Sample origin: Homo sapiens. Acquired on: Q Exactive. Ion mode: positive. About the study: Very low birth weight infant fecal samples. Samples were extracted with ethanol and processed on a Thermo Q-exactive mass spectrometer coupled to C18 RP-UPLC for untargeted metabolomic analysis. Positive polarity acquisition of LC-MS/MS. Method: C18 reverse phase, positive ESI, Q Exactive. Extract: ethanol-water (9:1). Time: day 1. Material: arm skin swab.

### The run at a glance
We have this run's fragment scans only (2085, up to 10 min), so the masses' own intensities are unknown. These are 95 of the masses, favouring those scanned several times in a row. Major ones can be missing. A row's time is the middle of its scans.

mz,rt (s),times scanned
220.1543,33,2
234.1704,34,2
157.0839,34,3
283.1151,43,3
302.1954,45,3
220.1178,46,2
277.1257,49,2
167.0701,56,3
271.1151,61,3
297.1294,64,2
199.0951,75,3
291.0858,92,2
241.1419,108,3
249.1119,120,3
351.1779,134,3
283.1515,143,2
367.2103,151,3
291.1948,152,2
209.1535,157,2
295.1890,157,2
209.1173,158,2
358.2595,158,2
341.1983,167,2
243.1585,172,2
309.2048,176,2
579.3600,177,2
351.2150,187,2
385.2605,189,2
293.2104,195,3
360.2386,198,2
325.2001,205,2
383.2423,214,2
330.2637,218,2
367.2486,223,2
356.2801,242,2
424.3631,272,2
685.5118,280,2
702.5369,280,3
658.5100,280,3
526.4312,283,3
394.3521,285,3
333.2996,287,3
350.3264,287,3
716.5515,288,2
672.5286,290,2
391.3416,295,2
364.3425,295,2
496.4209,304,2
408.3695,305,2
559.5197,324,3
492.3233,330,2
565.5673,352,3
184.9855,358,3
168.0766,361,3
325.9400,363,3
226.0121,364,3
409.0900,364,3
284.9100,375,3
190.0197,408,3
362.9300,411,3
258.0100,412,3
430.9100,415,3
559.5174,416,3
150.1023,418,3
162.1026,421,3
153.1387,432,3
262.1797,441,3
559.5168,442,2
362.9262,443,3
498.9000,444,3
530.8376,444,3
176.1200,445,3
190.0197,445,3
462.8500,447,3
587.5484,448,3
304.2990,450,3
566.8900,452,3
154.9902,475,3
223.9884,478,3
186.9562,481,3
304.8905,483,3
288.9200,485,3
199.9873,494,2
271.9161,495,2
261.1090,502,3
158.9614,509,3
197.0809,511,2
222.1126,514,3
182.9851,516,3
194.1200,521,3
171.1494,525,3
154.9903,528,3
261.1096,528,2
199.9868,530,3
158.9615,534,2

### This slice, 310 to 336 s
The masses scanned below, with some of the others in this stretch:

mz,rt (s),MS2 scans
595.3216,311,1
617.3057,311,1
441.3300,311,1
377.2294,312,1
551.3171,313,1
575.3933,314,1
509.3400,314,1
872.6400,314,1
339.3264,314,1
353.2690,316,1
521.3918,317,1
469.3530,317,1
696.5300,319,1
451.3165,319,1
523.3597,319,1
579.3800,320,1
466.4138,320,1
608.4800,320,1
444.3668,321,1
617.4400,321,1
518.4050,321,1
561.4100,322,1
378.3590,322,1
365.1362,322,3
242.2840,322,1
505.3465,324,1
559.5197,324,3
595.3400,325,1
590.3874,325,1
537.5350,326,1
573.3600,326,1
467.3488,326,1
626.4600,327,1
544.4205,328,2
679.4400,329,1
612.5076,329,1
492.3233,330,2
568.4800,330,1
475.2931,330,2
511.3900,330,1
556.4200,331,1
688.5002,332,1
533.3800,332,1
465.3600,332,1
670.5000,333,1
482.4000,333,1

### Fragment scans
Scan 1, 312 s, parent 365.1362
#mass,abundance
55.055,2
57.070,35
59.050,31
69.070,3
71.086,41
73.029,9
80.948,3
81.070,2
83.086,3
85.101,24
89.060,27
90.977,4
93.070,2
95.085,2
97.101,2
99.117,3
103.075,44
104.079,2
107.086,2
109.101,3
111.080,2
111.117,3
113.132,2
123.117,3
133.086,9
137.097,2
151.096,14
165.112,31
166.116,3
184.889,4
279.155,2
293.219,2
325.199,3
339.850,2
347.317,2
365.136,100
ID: By mass alone: 123.117 C9H15+, 113.132 C8H17+, 111.117 C8H15+, 109.101 C8H13+, 107.086 C8H11+, 99.117 C7H15+, 95.085 C7H11+, 89.060 C4H9O2+, 85.101 C6H13+, 83.086 C6H11+, 81.070 C6H9+, 73.029 C3H5O2+, 71.086 C5H11+, 69.070 C5H9+, 59.050 C3H7O+, 57.070 C4H9+. Often a marker: 89.060 (polyethylene glycol unit); isomers are possible. Formula candidates: C22H21O5+ 0.17.

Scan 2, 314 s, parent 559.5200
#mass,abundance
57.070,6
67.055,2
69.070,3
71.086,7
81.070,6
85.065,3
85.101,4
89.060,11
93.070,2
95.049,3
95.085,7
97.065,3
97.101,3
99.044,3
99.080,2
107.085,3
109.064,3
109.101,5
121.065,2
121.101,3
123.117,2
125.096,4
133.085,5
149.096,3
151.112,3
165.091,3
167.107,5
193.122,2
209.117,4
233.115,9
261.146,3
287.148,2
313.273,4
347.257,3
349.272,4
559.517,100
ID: Ion formula probably C34H68N2NaO2+. Another ion of the same compound would help confirm this. (p = 0.62).
Annotated peaks:
  57.070 C4H9+
  67.055 C5H7+
  69.070 C5H9+
  71.086 C5H11+
  81.070 C6H9+
  85.065 C5H9O+
  85.101 C6H13+
  93.070 C7H9+
  95.049 C6H7O+
  95.085 C7H11+
  97.065 C6H9O+
  97.101 C7H13+
  99.044 C5H7O2+
  99.080 C6H11O+
  107.085 C8H11+
  109.064 C7H9O+
  109.101 C8H13+
  121.065 C8H9O+
  123.117 C9H15+
  149.096 C10H13O+
  151.112 C10H15O+
  165.091 C10H13O2+
  167.107 C10H15O2+
  193.122 C12H17O2+
  559.517 precursor

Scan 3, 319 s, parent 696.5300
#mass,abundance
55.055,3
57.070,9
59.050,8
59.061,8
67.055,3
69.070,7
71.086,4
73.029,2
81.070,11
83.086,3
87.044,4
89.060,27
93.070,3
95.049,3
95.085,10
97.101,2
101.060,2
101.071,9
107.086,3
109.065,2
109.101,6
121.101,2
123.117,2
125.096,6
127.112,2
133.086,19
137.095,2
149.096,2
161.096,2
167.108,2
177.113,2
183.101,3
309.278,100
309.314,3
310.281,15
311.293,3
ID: [M+NH4]+ of C36H70O11; a weak lead is CCCCCCCCC=CCCCCCCCC(=O)OCCOCCOCCOCCOCCOCCOCCOCCOCCO or something close to it. (p = 0.62).
Annotated peaks:
  57.070 C4H9+
  59.050 C3H7O+
  69.070 C5H9+
  81.070 C6H9+
  89.060 C4H9O2+
  95.085 C7H11+
  109.101 C8H13+
  133.086 C6H13O3+
  309.278 C20H37O2+

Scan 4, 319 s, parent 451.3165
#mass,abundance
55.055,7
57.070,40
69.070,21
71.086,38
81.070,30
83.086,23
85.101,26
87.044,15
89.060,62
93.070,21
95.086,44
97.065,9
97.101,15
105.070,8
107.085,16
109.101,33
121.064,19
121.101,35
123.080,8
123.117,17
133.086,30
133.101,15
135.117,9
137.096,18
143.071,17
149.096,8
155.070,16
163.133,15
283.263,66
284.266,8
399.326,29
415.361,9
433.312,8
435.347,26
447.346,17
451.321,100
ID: By mass alone: 163.133 C8H19O3+, 135.117 C10H15+, 133.101 C10H13+, 123.117 C9H15+, 109.101 C8H13+, 107.085 C8H11+, 105.070 C8H9+, 97.101 C7H13+, 95.086 C7H11+, 93.070 C7H9+, 89.060 C4H9O2+, 87.044 C4H7O2+, 85.101 C6H13+, 83.086 C6H11+, 81.070 C6H9+, 71.086 C5H11+, 69.070 C5H9+, 57.070 C4H9+, 55.055 C4H7+. Often a marker: 89.060 (polyethylene glycol unit); isomers are possible. Formula candidates: C25H43N2O5+ 0.34; C23H48O6P+ 0.11.

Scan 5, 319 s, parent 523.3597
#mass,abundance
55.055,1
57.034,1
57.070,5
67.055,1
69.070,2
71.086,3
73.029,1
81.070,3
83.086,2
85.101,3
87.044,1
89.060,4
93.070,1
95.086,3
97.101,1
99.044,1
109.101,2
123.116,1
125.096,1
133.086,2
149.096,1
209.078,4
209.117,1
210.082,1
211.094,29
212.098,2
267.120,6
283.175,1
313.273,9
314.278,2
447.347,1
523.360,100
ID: Ion formula probably C28H52NaO7+.
Annotated peaks:
  57.034 C3H5O+
  57.070 C4H9+
  69.070 C5H9+
  71.086 C5H11+
  73.029 C3H5O2+
  81.070 C6H9+
  83.086 C6H11+
  85.101 C6H13+
  95.086 C7H11+
  97.101 C7H13+
  109.101 C8H13+
  209.078 C9H14NaO4+
  211.094 C9H16NaO4+
  267.120 C12H20NaO5+
  313.273 C19H37O3+
  523.360 precursor

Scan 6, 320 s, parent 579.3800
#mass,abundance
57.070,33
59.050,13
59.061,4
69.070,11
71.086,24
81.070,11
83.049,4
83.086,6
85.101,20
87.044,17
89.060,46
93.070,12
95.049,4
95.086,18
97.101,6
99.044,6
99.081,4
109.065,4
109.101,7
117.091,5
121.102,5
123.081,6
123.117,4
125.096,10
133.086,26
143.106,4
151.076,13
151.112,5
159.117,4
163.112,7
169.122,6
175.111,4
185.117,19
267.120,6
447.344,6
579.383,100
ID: By mass alone: 159.117 C12H15+, 123.117 C9H15+, 109.101 C8H13+, 99.081 C6H11O+, 97.101 C7H13+, 95.086 C7H11+, 93.070 C7H9+, 89.060 C4H9O2+, 87.044 C4H7O2+, 85.101 C6H13+, 83.086 C6H11+, 81.070 C6H9+, 71.086 C5H11+, 69.070 C5H9+, 59.061 C2H7N2+, 59.050 C3H7O+, 57.070 C4H9+. Often a marker: 89.060 (polyethylene glycol unit); isomers are possible.

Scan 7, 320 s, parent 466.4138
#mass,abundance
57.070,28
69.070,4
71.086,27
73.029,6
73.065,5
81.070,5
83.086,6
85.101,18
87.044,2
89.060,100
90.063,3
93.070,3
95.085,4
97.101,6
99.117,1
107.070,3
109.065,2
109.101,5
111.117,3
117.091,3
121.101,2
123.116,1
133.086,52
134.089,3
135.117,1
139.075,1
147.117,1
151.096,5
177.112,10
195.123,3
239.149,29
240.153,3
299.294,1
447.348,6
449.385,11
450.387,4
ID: [M+NH4]+ of C25H52O6; a weak lead is CCCCCCCCCCCCCCCOCCOCCOCCOCCOCCO or something close to it. (p = 0.56).
Annotated peaks:
  57.070 C4H9+
  71.086 C5H11+
  73.029 C3H5O2+
  73.065 C4H9O+
  81.070 C6H9+
  83.086 C6H11+
  85.101 C6H13+
  95.085 C7H11+
  97.101 C7H13+
  109.101 C8H13+
  151.096 C6H15O4+
  239.149 C10H23O6+
  449.385 C25H53O6+ (NH3 lost)

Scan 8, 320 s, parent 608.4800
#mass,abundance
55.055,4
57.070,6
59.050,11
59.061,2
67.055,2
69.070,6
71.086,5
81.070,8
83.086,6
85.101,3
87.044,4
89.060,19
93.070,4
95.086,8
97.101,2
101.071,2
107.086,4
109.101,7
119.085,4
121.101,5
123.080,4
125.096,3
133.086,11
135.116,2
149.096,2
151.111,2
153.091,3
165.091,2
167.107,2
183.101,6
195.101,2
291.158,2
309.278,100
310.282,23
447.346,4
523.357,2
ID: By mass alone: 109.101 C8H13+, 95.086 C7H11+, 89.060 C4H9O2+, 83.086 C6H11+, 81.070 C6H9+, 71.086 C5H11+, 69.070 C5H9+, 59.050 C3H7O+, 57.070 C4H9+. Often a marker: 89.060 (polyethylene glycol unit); isomers are possible.

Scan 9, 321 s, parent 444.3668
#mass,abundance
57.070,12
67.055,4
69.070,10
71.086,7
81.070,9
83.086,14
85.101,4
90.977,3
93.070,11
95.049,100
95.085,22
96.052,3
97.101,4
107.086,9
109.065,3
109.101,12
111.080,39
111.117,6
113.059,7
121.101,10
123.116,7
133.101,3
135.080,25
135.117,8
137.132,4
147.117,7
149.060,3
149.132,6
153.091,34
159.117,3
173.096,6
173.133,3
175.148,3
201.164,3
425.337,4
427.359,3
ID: Ion formula probably C25H50NO5+. (p = 0.69).
Annotated peaks:
  57.070 C4H9+
  69.070 C5H9+
  71.086 C5H11+
  81.070 C6H9+
  83.086 C6H11+
  93.070 C7H9+
  95.049 C6H7O+
  95.085 C7H11+
  107.086 C8H11+
  109.101 C8H13+
  111.080 C7H11O+
  111.117 C8H15+
  113.059 C6H9O2+
  123.116 C9H15+
  135.080 C9H11O+
  135.117 C10H15+
  147.117 C11H15+
  149.132 C11H17+
  153.091 C9H13O2+
  173.096 C12H13O+

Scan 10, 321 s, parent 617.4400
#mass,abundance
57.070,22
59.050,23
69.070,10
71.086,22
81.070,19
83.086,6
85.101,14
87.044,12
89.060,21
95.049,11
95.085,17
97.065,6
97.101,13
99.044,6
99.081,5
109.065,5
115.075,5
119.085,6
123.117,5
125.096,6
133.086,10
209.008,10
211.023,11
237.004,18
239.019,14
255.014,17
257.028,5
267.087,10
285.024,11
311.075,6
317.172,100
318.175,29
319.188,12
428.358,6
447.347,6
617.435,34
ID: By mass alone: 123.117 C9H15+, 119.085 C9H11+, 97.101 C7H13+, 95.085 C7H11+, 89.060 C4H9O2+, 87.044 C4H7O2+, 85.101 C6H13+, 83.086 C6H11+, 81.070 C6H9+, 71.086 C5H11+, 69.070 C5H9+, 59.050 C3H7O+, 57.070 C4H9+. Often a marker: 89.060 (polyethylene glycol unit); isomers are possible.

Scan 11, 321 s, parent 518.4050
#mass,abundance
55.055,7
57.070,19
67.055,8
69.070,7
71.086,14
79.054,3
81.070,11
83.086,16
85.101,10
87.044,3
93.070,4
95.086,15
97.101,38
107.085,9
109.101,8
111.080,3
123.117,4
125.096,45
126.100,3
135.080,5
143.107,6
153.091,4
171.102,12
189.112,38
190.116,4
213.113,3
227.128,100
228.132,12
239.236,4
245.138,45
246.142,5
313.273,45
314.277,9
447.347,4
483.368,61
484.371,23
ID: Ion formula probably C28H56NO7+.
Annotated peaks:
  55.055 C4H7+
  57.070 C4H9+
  67.055 C5H7+
  69.070 C5H9+
  71.086 C5H11+
  81.070 C6H9+
  83.086 C6H11+
  85.101 C6H13+
  93.070 C7H9+
  95.086 C7H11+
  97.101 C7H13+
  107.085 C8H11+
  109.101 C8H13+
  135.080 C9H11O+
  143.107 C8H15O2+
  153.091 C9H13O2+
  171.102 C9H15O3+
  189.112 C9H17O4+
  227.128 C12H19O4+
  245.138 C12H21O5+
  313.273 C19H37O3+
  483.368 C28H51O6+ (H2O + NH3 lost)

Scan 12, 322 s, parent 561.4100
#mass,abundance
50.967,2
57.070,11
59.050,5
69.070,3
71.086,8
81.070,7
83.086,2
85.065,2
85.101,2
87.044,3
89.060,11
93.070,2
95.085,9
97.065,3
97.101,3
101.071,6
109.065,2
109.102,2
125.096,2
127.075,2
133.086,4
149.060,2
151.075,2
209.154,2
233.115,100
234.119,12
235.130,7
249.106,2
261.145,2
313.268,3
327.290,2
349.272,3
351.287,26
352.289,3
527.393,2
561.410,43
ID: By mass alone: 101.071 C4H9N2O+, 95.085 C7H11+, 89.060 C4H9O2+, 81.070 C6H9+, 71.086 C5H11+, 59.050 C3H7O+, 57.070 C4H9+. Formula candidates: C29H57N2O8+ 0.22.

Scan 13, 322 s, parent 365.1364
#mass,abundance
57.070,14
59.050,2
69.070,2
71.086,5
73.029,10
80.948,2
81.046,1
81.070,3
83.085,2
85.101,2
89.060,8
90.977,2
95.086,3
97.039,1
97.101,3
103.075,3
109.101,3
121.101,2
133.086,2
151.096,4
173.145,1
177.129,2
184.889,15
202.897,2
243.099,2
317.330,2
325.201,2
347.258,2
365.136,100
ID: Ion formula probably C20H22NaO5+. (p = 0.63).
Annotated peaks:
  57.070 C4H9+
  59.050 C3H7O+
  69.070 C5H9+
  71.086 C5H11+
  73.029 C3H5O2+
  81.070 C6H9+
  83.085 C6H11+
  85.101 C6H13+
  95.086 C7H11+
  97.101 C7H13+
  103.075 C5H11O2+
  109.101 C8H13+
  151.096 C6H15O4+
  243.099 C13H16NaO3+ (C7H6O2 lost)
  365.136 precursor

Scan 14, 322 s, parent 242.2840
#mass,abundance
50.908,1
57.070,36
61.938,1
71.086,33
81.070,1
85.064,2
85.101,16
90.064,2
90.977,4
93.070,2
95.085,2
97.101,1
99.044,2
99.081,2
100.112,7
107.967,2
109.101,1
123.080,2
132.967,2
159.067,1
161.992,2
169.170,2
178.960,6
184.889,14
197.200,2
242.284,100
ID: Ion formula C16H36N+; adduct and structure open. (p = 0.98). Likely class: Organonitrogen compounds. This scan alone may not settle the call.
Annotated peaks:
  57.070 C4H9+ (C12H27N lost)
  71.086 C5H11+ (C11H25N lost)
  85.101 C6H13+ (C10H23N lost)
  97.101 C7H13+
  100.112 C6H14N+ (C10H22 lost)
  242.284 precursor

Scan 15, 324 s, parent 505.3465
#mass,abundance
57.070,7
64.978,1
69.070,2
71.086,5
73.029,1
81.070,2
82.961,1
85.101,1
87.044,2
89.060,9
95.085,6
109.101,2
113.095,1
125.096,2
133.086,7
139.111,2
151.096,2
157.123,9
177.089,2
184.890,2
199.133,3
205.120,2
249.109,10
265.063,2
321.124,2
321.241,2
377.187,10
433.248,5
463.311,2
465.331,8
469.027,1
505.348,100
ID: By mass alone: 109.101 C8H13+, 95.085 C7H11+, 89.060 C4H9O2+, 87.044 C4H7O2+, 85.101 C6H13+, 81.070 C6H9+, 73.029 C3H5O2+, 71.086 C5H11+, 69.070 C5H9+, 57.070 C4H9+. Often a marker: 89.060 (polyethylene glycol unit); isomers are possible.

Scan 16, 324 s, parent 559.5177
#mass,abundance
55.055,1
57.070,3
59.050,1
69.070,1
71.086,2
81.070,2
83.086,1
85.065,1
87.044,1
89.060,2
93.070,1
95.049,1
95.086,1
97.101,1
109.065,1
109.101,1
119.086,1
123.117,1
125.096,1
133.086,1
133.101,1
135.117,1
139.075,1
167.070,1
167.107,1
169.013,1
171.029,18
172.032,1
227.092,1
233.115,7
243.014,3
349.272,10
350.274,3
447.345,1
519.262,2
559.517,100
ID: Ion formula C34H68N2NaO2+; adduct and structure open. Another ion of the same compound would help confirm this.

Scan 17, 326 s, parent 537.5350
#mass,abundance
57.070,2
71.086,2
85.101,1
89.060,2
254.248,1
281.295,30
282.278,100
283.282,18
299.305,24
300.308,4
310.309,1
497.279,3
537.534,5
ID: [M+H]+ of C34H68N2O2; a weak lead is N-[2-(hexadecanoylamino)ethyl]hexadecanamide, CCCCCCCCCCCCCCCC(=O)NCCNC(=O)CCCCCCCCCCCCCCC or something close to it. (p = 0.68). Likely class: Fatty Acyls.
Annotated peaks:
  281.295 C18H37N2+
  282.278 C18H36NO+
  299.305 C18H39N2O+
  537.534 precursor

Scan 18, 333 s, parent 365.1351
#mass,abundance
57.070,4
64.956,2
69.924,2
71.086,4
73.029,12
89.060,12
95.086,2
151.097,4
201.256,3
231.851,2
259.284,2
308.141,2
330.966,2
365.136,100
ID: Tentatively Di(propylene glycol) dibenzoate, CC(COCC(C)OC(=O)c1ccccc1)OC(=O)c1ccccc1 (C20H22O5, [M+Na]+). Another ion of the same compound would help confirm this. (p = 0.54).
Annotated peaks:
  57.070 C4H9+
  71.086 C5H11+
  73.029 C3H5O2+
  95.086 C7H11+
  151.097 C6H15O4+
  308.141 C20H20O3+•
  365.136 precursor

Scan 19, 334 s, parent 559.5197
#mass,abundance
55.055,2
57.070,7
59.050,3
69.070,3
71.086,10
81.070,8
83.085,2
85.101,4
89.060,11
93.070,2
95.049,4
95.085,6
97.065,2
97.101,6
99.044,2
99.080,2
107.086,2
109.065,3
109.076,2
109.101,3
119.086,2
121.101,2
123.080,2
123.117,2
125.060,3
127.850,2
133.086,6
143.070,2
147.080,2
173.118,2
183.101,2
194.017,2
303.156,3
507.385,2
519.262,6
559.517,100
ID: Ion formula probably C34H68N2NaO2+. Another ion of the same compound would help confirm this. (p = 0.72).
Annotated peaks:
  55.055 C4H7+
  57.070 C4H9+
  59.050 C3H7O+
  69.070 C5H9+
  71.086 C5H11+
  81.070 C6H9+
  83.085 C6H11+
  85.101 C6H13+
  93.070 C7H9+
  95.049 C6H7O+
  95.085 C7H11+
  97.065 C6H9O+
  97.101 C7H13+
  99.044 C5H7O2+
  99.080 C6H11O+
  107.086 C8H11+
  109.065 C7H9O+
  109.076 C6H9N2+
  109.101 C8H13+
  119.086 C9H11+
  123.117 C9H15+
  125.060 C7H9O2+
  147.080 C10H11O+
  559.517 precursor

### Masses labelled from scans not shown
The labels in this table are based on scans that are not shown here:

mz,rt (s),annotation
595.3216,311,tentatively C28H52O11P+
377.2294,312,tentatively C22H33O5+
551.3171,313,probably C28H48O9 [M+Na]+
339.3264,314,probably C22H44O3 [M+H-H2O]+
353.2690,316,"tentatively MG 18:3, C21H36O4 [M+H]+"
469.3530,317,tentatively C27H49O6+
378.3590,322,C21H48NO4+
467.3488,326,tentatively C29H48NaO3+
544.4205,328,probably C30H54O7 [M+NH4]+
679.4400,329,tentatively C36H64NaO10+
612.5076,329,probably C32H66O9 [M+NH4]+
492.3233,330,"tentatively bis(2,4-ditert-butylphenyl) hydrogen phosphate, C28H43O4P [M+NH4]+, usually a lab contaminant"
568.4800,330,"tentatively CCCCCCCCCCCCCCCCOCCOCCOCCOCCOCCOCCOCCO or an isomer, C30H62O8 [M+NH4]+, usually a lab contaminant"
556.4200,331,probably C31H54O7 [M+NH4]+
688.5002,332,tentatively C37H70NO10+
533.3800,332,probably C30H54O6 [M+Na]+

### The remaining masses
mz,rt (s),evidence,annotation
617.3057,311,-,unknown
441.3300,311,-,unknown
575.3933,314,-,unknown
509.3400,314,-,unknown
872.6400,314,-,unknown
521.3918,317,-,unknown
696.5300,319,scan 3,"tentatively CCCCCCCCC=CCCCCCCCC(=O)OCCOCCOCCOCCOCCOCCOCCOCCOCCO or an isomer, C36H70O11 [M+NH4]+, usually a lab contaminant"
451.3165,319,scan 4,unknown
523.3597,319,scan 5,tentatively C28H52NaO7+
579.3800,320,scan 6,unknown
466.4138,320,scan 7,"tentatively CCCCCCCCCCCCCCCOCCOCCOCCOCCOCCO or an isomer, C25H52O6 [M+NH4]+, usually a lab contaminant"
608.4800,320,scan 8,unknown
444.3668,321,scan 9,tentatively C25H50NO5+
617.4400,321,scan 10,unknown
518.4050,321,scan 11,tentatively C28H56NO7+
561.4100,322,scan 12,unknown
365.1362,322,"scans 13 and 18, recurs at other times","tentatively Di(propylene glycol) dibenzoate, C20H22O5 [M+Na]+, usually a lab contaminant (perhaps background, or a peak's tail)"
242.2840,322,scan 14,probably C16H36N+
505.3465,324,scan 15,unknown
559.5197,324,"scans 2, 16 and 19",tentatively C34H68N2NaO2+
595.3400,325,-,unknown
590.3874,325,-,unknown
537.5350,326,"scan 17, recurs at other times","tentatively N-[2-(hexadecanoylamino)ethyl]hexadecanamide or an isomer, C34H68N2O2 [M+H]+, usually a lab contaminant (perhaps background, or a peak's tail)"
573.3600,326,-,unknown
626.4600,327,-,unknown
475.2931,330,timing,"probably [M+H]+ of the molecule that gives 492.3233 (C28H43O4P), usually a lab contaminant"
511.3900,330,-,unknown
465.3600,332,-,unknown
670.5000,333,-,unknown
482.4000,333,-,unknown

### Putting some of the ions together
- At 330 s, 2 masses probably come from one molecule, tentatively bis(2,4-ditert-butylphenyl) hydrogen phosphate (C28H43O4P), usually a lab contaminant: 492.3233 [M+NH4]+ and 475.2931 [M+H]+.